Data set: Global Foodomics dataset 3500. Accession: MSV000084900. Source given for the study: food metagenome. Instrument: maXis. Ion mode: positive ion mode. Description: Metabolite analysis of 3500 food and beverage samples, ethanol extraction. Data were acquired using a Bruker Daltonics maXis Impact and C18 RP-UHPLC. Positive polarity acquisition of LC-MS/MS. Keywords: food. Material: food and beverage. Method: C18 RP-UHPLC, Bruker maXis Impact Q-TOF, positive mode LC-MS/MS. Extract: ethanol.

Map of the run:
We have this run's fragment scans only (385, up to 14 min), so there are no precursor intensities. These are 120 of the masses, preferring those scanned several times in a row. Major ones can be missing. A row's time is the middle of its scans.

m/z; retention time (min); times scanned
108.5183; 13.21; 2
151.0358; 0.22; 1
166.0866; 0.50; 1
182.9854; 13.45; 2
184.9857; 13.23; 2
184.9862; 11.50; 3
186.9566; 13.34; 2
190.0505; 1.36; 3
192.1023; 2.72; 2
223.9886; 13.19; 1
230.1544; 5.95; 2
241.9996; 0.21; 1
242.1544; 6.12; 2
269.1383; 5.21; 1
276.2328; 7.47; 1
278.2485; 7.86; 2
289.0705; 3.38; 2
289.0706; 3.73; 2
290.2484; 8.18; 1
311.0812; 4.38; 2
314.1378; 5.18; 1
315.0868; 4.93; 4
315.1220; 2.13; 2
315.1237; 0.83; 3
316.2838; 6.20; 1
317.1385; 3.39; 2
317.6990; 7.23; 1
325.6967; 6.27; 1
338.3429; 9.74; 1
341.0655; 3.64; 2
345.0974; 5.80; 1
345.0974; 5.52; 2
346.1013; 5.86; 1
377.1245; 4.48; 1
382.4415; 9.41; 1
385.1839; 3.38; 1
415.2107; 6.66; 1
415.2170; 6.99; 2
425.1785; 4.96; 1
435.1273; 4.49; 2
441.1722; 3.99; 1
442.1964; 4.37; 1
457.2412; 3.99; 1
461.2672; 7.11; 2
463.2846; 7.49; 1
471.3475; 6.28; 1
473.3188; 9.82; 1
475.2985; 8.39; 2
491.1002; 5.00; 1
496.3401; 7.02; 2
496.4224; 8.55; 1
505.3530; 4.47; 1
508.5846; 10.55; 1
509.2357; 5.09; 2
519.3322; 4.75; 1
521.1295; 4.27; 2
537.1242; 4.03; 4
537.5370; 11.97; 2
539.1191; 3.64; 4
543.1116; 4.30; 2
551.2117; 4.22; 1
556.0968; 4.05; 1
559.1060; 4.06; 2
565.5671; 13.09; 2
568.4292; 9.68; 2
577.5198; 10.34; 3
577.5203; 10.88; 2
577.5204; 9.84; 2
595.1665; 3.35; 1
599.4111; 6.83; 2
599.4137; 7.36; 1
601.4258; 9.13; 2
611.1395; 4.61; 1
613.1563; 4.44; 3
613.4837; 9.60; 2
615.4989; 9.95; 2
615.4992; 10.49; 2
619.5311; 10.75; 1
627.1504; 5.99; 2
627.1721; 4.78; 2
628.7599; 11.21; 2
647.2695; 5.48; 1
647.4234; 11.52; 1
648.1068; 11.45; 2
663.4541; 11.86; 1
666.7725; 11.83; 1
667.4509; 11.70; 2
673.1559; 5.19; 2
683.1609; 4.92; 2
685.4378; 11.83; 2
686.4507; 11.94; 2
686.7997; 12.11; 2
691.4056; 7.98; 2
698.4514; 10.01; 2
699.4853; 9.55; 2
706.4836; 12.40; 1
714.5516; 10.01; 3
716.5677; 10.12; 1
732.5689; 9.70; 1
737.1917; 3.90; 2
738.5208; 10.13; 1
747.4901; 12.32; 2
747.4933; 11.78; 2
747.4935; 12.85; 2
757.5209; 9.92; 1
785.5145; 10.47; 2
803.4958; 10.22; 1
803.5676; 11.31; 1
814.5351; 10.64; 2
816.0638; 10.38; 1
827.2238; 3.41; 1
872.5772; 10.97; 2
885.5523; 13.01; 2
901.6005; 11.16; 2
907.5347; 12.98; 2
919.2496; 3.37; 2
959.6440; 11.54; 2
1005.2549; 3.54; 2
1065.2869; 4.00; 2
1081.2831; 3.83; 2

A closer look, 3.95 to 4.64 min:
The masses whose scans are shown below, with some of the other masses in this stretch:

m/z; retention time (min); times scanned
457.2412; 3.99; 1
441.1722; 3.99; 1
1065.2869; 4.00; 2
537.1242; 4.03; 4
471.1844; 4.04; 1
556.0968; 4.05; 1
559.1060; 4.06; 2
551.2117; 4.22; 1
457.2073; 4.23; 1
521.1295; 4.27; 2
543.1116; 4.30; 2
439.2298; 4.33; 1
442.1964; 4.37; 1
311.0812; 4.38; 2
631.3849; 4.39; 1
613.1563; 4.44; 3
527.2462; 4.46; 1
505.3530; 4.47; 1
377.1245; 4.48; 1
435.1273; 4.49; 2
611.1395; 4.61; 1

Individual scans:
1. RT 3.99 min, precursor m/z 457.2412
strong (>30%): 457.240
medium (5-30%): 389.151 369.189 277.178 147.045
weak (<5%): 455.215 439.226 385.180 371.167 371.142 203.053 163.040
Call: Ion formula probably C21H38NaO9+. Estimated probability 0.82.
Assigned peaks:
147.045 = C9H7O2+
163.040 = C9H7O3+
203.053 = C6H12NaO6+
277.178 = C15H26NaO3+
369.189 = C17H30NaO7+
371.167 = C16H28NaO8+
457.240 = C21H38NaO9+ (precursor)

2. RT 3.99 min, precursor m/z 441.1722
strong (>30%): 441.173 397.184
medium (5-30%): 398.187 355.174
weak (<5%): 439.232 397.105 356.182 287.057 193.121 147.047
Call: C19H30NaO10+; most likely C19H30O10 as [M+Na]+. No structure assigned. Estimated probability 0.91.
Assigned peaks:
193.121 = C10H18NaO2+
355.174 = C16H28NaO7+
397.184 = C18H30NaO8+
441.173 = C19H30NaO10+ (precursor)

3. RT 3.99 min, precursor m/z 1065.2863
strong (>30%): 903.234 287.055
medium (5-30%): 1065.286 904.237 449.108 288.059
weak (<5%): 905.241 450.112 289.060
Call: [M]+ of C51H53O25; a weak lead is O=C(C=Cc1ccc(O)cc1)OCC1OC(OC2C(Oc3cc4c(OC5OC(CO)C(O)C(O)C5O)cc(O)cc4[o+]c3-c3ccc(O)c(O)c3)OC(COC(=O)C=Cc3ccc(O)cc3)C(O)C2O)C(O)C(O)C1O or something close to it. Estimated probability 0.51. Class: Flavonoids.
Assigned peaks:
287.055 = C15H11O6+
449.108 = C21H21O11+
903.234 = C45H43O20+
1065.286 = C51H53O25+ (precursor)

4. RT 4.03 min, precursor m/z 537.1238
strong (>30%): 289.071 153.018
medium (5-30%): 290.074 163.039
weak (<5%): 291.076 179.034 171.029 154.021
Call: Composition C24H25O14+; not identified further. Estimated probability 1.00. Class: Flavonoids.
Assigned peaks:
153.018 = C7H5O4+
163.039 = C9H7O3+
171.029 = C7H7O5+
289.071 = C15H13O6+

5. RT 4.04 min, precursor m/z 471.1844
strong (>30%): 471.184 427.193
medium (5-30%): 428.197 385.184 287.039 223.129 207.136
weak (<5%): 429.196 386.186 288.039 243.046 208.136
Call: Ion formula probably C20H32NaO11+. Another ion of the same compound would help confirm this.

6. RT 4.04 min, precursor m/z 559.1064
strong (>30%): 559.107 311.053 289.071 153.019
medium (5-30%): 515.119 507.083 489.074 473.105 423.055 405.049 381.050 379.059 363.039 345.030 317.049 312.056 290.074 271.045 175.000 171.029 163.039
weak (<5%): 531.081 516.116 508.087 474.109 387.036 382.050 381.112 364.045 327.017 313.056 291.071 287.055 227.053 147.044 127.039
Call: C24H24NaO14+; most likely C24H24O14 as [M+Na]+. No structure assigned. Estimated probability 0.93. Class: Flavonoids.
Possible structures for C24H24O14 [M+Na]+ (probability):
O=C(O)CC(=O)OCC1OC(Oc2cc(O)c3c(c2)OC(c2ccc(O)c(O)c2)CC3=O)C(O)C(O)C1O 45%
O=C(O)CC(=O)OCC1OC(Oc2ccc3c(c2O)OC(c2ccc(O)c(O)c2)CC3=O)C(O)C(O)C1O (in silico) 6%
other 49%
Assigned peaks:
127.039 = C6H7O3+
153.019 = C7H5O4+
163.039 = C9H7O3+
171.029 = C7H7O5+
175.000 = C7H4NaO4+
271.045 = C11H11O8+
287.055 = C15H11O6+
289.071 = C15H13O6+
311.053 = C15H12NaO6+
317.049 = C10H14NaO10+
387.036 = C18H11O10+
423.055 = C16H16NaO12+
515.119 = C23H24NaO12+
559.107 = C24H24NaO14+ (precursor)

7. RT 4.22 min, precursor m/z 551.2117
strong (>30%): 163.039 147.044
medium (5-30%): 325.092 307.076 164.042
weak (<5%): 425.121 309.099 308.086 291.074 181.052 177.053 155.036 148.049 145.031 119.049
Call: Ion formula probably C27H35O12+. Estimated probability 0.67.
Possible structures for C27H34O12 [M+H]+ (probability):
O=C(O)CC1CCC(=O)C1CC=CCCOC1OC(COC(=O)C=Cc2ccc(O)c(O)c2)C(O)C(O)C1O 44%
other 56%
Assigned peaks:
147.044 = C9H7O2+
163.039 = C9H7O3+
325.092 = C15H17O8+

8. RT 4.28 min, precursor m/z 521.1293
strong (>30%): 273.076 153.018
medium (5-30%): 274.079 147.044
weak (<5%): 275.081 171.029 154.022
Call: Composition C24H25O13+; not identified further. Estimated probability 1.00. Class: Flavonoids.
Assigned peaks:
147.044 = C9H7O2+
153.018 = C7H5O4+
171.029 = C7H7O5+
273.076 = C15H13O5+

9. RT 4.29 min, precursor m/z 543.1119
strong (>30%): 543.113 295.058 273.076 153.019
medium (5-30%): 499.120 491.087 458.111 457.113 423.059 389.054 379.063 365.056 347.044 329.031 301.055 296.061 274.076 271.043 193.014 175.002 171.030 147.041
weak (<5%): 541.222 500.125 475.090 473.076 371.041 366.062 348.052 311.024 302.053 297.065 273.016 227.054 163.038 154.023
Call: [M+Na]+ of C24H24O13; a weak lead is O=C(O)CC(=O)OCC1OC(Oc2cc(O)c3c(c2)OC(c2ccc(O)cc2)CC3=O)C(O)C(O)C1O or something close to it. Estimated probability 0.54. Class: Flavonoids.
Assigned peaks:
147.041 = C7H8NaO2+
153.019 = C7H5O4+
171.030 = C7H7O5+
193.014 = C9H5O5+
271.043 = C9H12NaO8+
273.076 = C15H13O5+
295.058 = C15H12NaO5+
301.055 = C12H13O9+
311.024 = C9H11O12+
329.031 = C16H9O8+
379.063 = C15H16NaO10+
457.113 = C21H22NaO10+
543.113 = C24H24NaO13+ (precursor)

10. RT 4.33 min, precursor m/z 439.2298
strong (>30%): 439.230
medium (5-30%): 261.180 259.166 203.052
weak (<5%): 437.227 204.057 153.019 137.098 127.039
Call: C21H36NaO8+; most likely C21H36O8 as [M+Na]+. No structure assigned.

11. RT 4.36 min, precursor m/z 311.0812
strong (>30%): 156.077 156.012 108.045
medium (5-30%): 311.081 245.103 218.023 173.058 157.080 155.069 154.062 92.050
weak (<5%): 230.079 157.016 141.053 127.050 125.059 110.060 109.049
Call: Likely Sulfadimethoxine, COc1cc(NS(=O)(=O)c2ccc(N)cc2)nc(OC)n1 (C12H14N4O4S, [M+H]+). Estimated probability 0.79. Class: Benzene and substituted derivatives.
Possible structures for C12H14N4O4S [M+H]+ (probability):
Sulfadimethoxine, COc1cc(NS(=O)(=O)c2ccc(N)cc2)nc(OC)n1 79%
sulphamoprine, COc1cc(OC)nc(NS(=O)(=O)c2ccc(N)cc2)n1 9%
Sulfadoxine, COc1ncnc(NS(=O)(=O)c2ccc(N)cc2)c1OC 5%
other 7%
Assigned peaks:
92.050 = C6H6N+ (piece *c1ccc(N)cc1)
108.045 = C6H6NO+
154.062 = C6H8N3O2+ (piece *Nc1cc(OC)nc(OC)n1)
156.012 = C6H6NO2S+ (piece *S(=O)(=O)c1ccc(N)cc1)
156.077 = C6H10N3O2+ (piece *Nc1cc(OC)nc(OC)n1)
218.023 = C6H8N3O4S+ (piece *S(=O)(=O)Nc1cc(OC)nc(OC)n1)
245.103 = C12H13N4O2+
311.081 = C12H15N4O4S+ (precursor)

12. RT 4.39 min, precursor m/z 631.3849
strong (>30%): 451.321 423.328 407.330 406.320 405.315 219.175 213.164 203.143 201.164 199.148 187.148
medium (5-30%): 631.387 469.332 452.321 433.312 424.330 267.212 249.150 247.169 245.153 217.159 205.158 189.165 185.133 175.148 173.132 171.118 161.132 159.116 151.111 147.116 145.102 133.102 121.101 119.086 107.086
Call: Composition C36H55O9+; not identified further. Estimated probability 0.97.
Assigned peaks:
107.086 = C8H11+
119.086 = C9H11+
121.101 = C9H13+
133.102 = C10H13+
145.102 = C11H13+
147.116 = C11H15+
161.132 = C12H17+
171.118 = C13H15+
173.132 = C13H17+
175.148 = C13H19+
185.133 = C14H17+
187.148 = C14H19+
189.165 = C14H21+
199.148 = C15H19+
201.164 = C15H21+
203.143 = C14H19O+
205.158 = C14H21O+
213.164 = C16H21+
217.159 = C15H21O+
219.175 = C15H23O+
245.153 = C16H21O2+
247.169 = C16H23O2+
267.212 = C20H27+
405.315 = C29H41O+
407.330 = C29H43O+
423.328 = C29H43O2+
433.312 = C30H41O2+
451.321 = C30H43O3+
469.332 = C30H45O4+
631.387 = C36H55O9+ (precursor)

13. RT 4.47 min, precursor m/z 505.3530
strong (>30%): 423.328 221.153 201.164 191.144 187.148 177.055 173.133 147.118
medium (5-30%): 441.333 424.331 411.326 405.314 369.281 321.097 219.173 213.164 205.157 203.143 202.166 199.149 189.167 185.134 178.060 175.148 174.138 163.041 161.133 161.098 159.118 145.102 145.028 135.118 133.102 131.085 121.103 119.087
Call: [M+H]+ of C30H48O6; a weak lead is Myrianthic acid, CC1CCC2(C(=O)O)CCC3(C)C(=CCC4C5(C)CC(O)C(O)C(C)(CO)C5CCC43C)C2C1(C)O or something close to it. Estimated probability 0.66.
Possible structures for C30H48O6 [M+H]+ (probability):
Myrianthic acid, CC1CCC2(C(=O)O)CCC3(C)C(=CCC4C5(C)CC(O)C(O)C(C)(CO)C5CCC43C)C2C1(C)O 16%
Arjungenin, CC1(C)CCC2(C(=O)O)CCC3(C)C(=CCC4C5(C)CC(O)C(O)C(C)(CO)C5CCC43C)C2C1O 13%
other 71%
Assigned peaks:
119.087 = C9H11+
131.085 = C10H11+
133.102 = C10H13+
145.028 = C9H5O2+
145.102 = C11H13+
147.118 = C11H15+
159.118 = C12H15+
161.133 = C12H17+
173.133 = C13H17+
177.055 = C10H9O3+
185.134 = C14H17+
187.148 = C14H19+
191.144 = C13H19O+
199.149 = C15H19+
201.164 = C15H21+
203.143 = C14H19O+
213.164 = C16H21+
221.153 = C14H21O2+
369.281 = C25H37O2+
411.326 = C28H43O2+
423.328 = C29H43O2+

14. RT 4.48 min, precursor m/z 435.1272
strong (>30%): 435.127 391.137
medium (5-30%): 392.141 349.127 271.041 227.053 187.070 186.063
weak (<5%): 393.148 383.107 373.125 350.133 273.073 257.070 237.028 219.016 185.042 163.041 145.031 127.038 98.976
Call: C19H24NaO10+; most likely C19H24O10 as [M+Na]+. No structure assigned. Estimated probability 0.99.
Possible structures for C19H24O10 [M+Na]+ (probability):
C=CCc1ccc(OC2OC(COC(=O)CC(=O)O)C(O)C(O)C2O)c(OC)c1 34%
other 66%
Assigned peaks:
227.053 = C8H12NaO6+
349.127 = C16H22NaO7+
391.137 = C18H24NaO8+
435.127 = C19H24NaO10+ (precursor)

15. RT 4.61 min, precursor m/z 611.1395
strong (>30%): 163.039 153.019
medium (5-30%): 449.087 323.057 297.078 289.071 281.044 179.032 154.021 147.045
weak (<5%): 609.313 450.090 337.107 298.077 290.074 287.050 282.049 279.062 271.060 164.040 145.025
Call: Ion formula probably C30H27O14+. Estimated probability 0.77.
Assigned peaks:
147.045 = C9H7O2+
153.019 = C7H5O4+
163.039 = C9H7O3+
289.071 = C15H13O6+
297.078 = C17H13O5+
323.057 = C18H11O6+
449.087 = C24H17O9+

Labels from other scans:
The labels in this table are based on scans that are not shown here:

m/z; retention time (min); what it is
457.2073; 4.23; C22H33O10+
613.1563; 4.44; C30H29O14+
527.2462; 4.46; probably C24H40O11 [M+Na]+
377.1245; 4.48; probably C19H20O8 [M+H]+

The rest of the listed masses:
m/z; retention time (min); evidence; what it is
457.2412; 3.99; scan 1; tentatively C21H38NaO9+
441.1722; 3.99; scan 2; probably C19H30O10 [M+Na]+
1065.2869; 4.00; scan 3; tentatively O=C(C=Cc1ccc(O)cc1)OCC1OC(OC2C(Oc3cc4c(OC5OC(CO)C(O)C(O)C5O)cc(O)cc4[o+]c3-c3ccc(O)c(O)c3)OC(COC(=O)C=Cc3ccc(O)cc3)C(O)C2O)C(O)C(O)C1O or an isomer, C51H53O25 [M]+
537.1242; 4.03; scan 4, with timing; probably [M+H]+ of the molecule that gives 559.1060 (C24H24O14)
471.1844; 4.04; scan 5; tentatively C20H32NaO11+
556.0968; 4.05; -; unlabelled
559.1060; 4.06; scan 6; probably C24H24O14 [M+Na]+
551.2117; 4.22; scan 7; tentatively C27H35O12+
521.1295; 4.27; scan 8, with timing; probably [M+H]+ of the molecule that gives 543.1116 (C24H24O13)
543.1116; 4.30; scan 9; tentatively O=C(O)CC(=O)OCC1OC(Oc2cc(O)c3c(c2)OC(c2ccc(O)cc2)CC3=O)C(O)C(O)C1O or an isomer, C24H24O13 [M+Na]+
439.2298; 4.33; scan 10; probably C21H36O8 [M+Na]+
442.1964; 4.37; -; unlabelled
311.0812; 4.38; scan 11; likely Sulfadimethoxine, C12H14N4O4S [M+H]+, often an added standard
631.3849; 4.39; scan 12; C36H55O9+
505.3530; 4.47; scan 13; tentatively Myrianthic acid or an isomer, C30H48O6 [M+H]+
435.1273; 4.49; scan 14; probably C19H24O10 [M+Na]+
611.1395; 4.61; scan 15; tentatively C30H27O14+

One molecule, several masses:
- At 4.06 min, 2 masses probably come from one molecule, C24H24O14: 559.1060 [M+Na]+ and 537.1242 [M+H]+.
- At 4.30 min, 2 masses probably come from one molecule, tentatively O=C(O)CC(=O)OCC1OC(Oc2cc(O)c3c(c2)OC(c2ccc(O)cc2)CC3=O)C(O)C(O)C1O or an isomer (C24H24O13): 543.1116 [M+Na]+ and 521.1295 [M+H]+.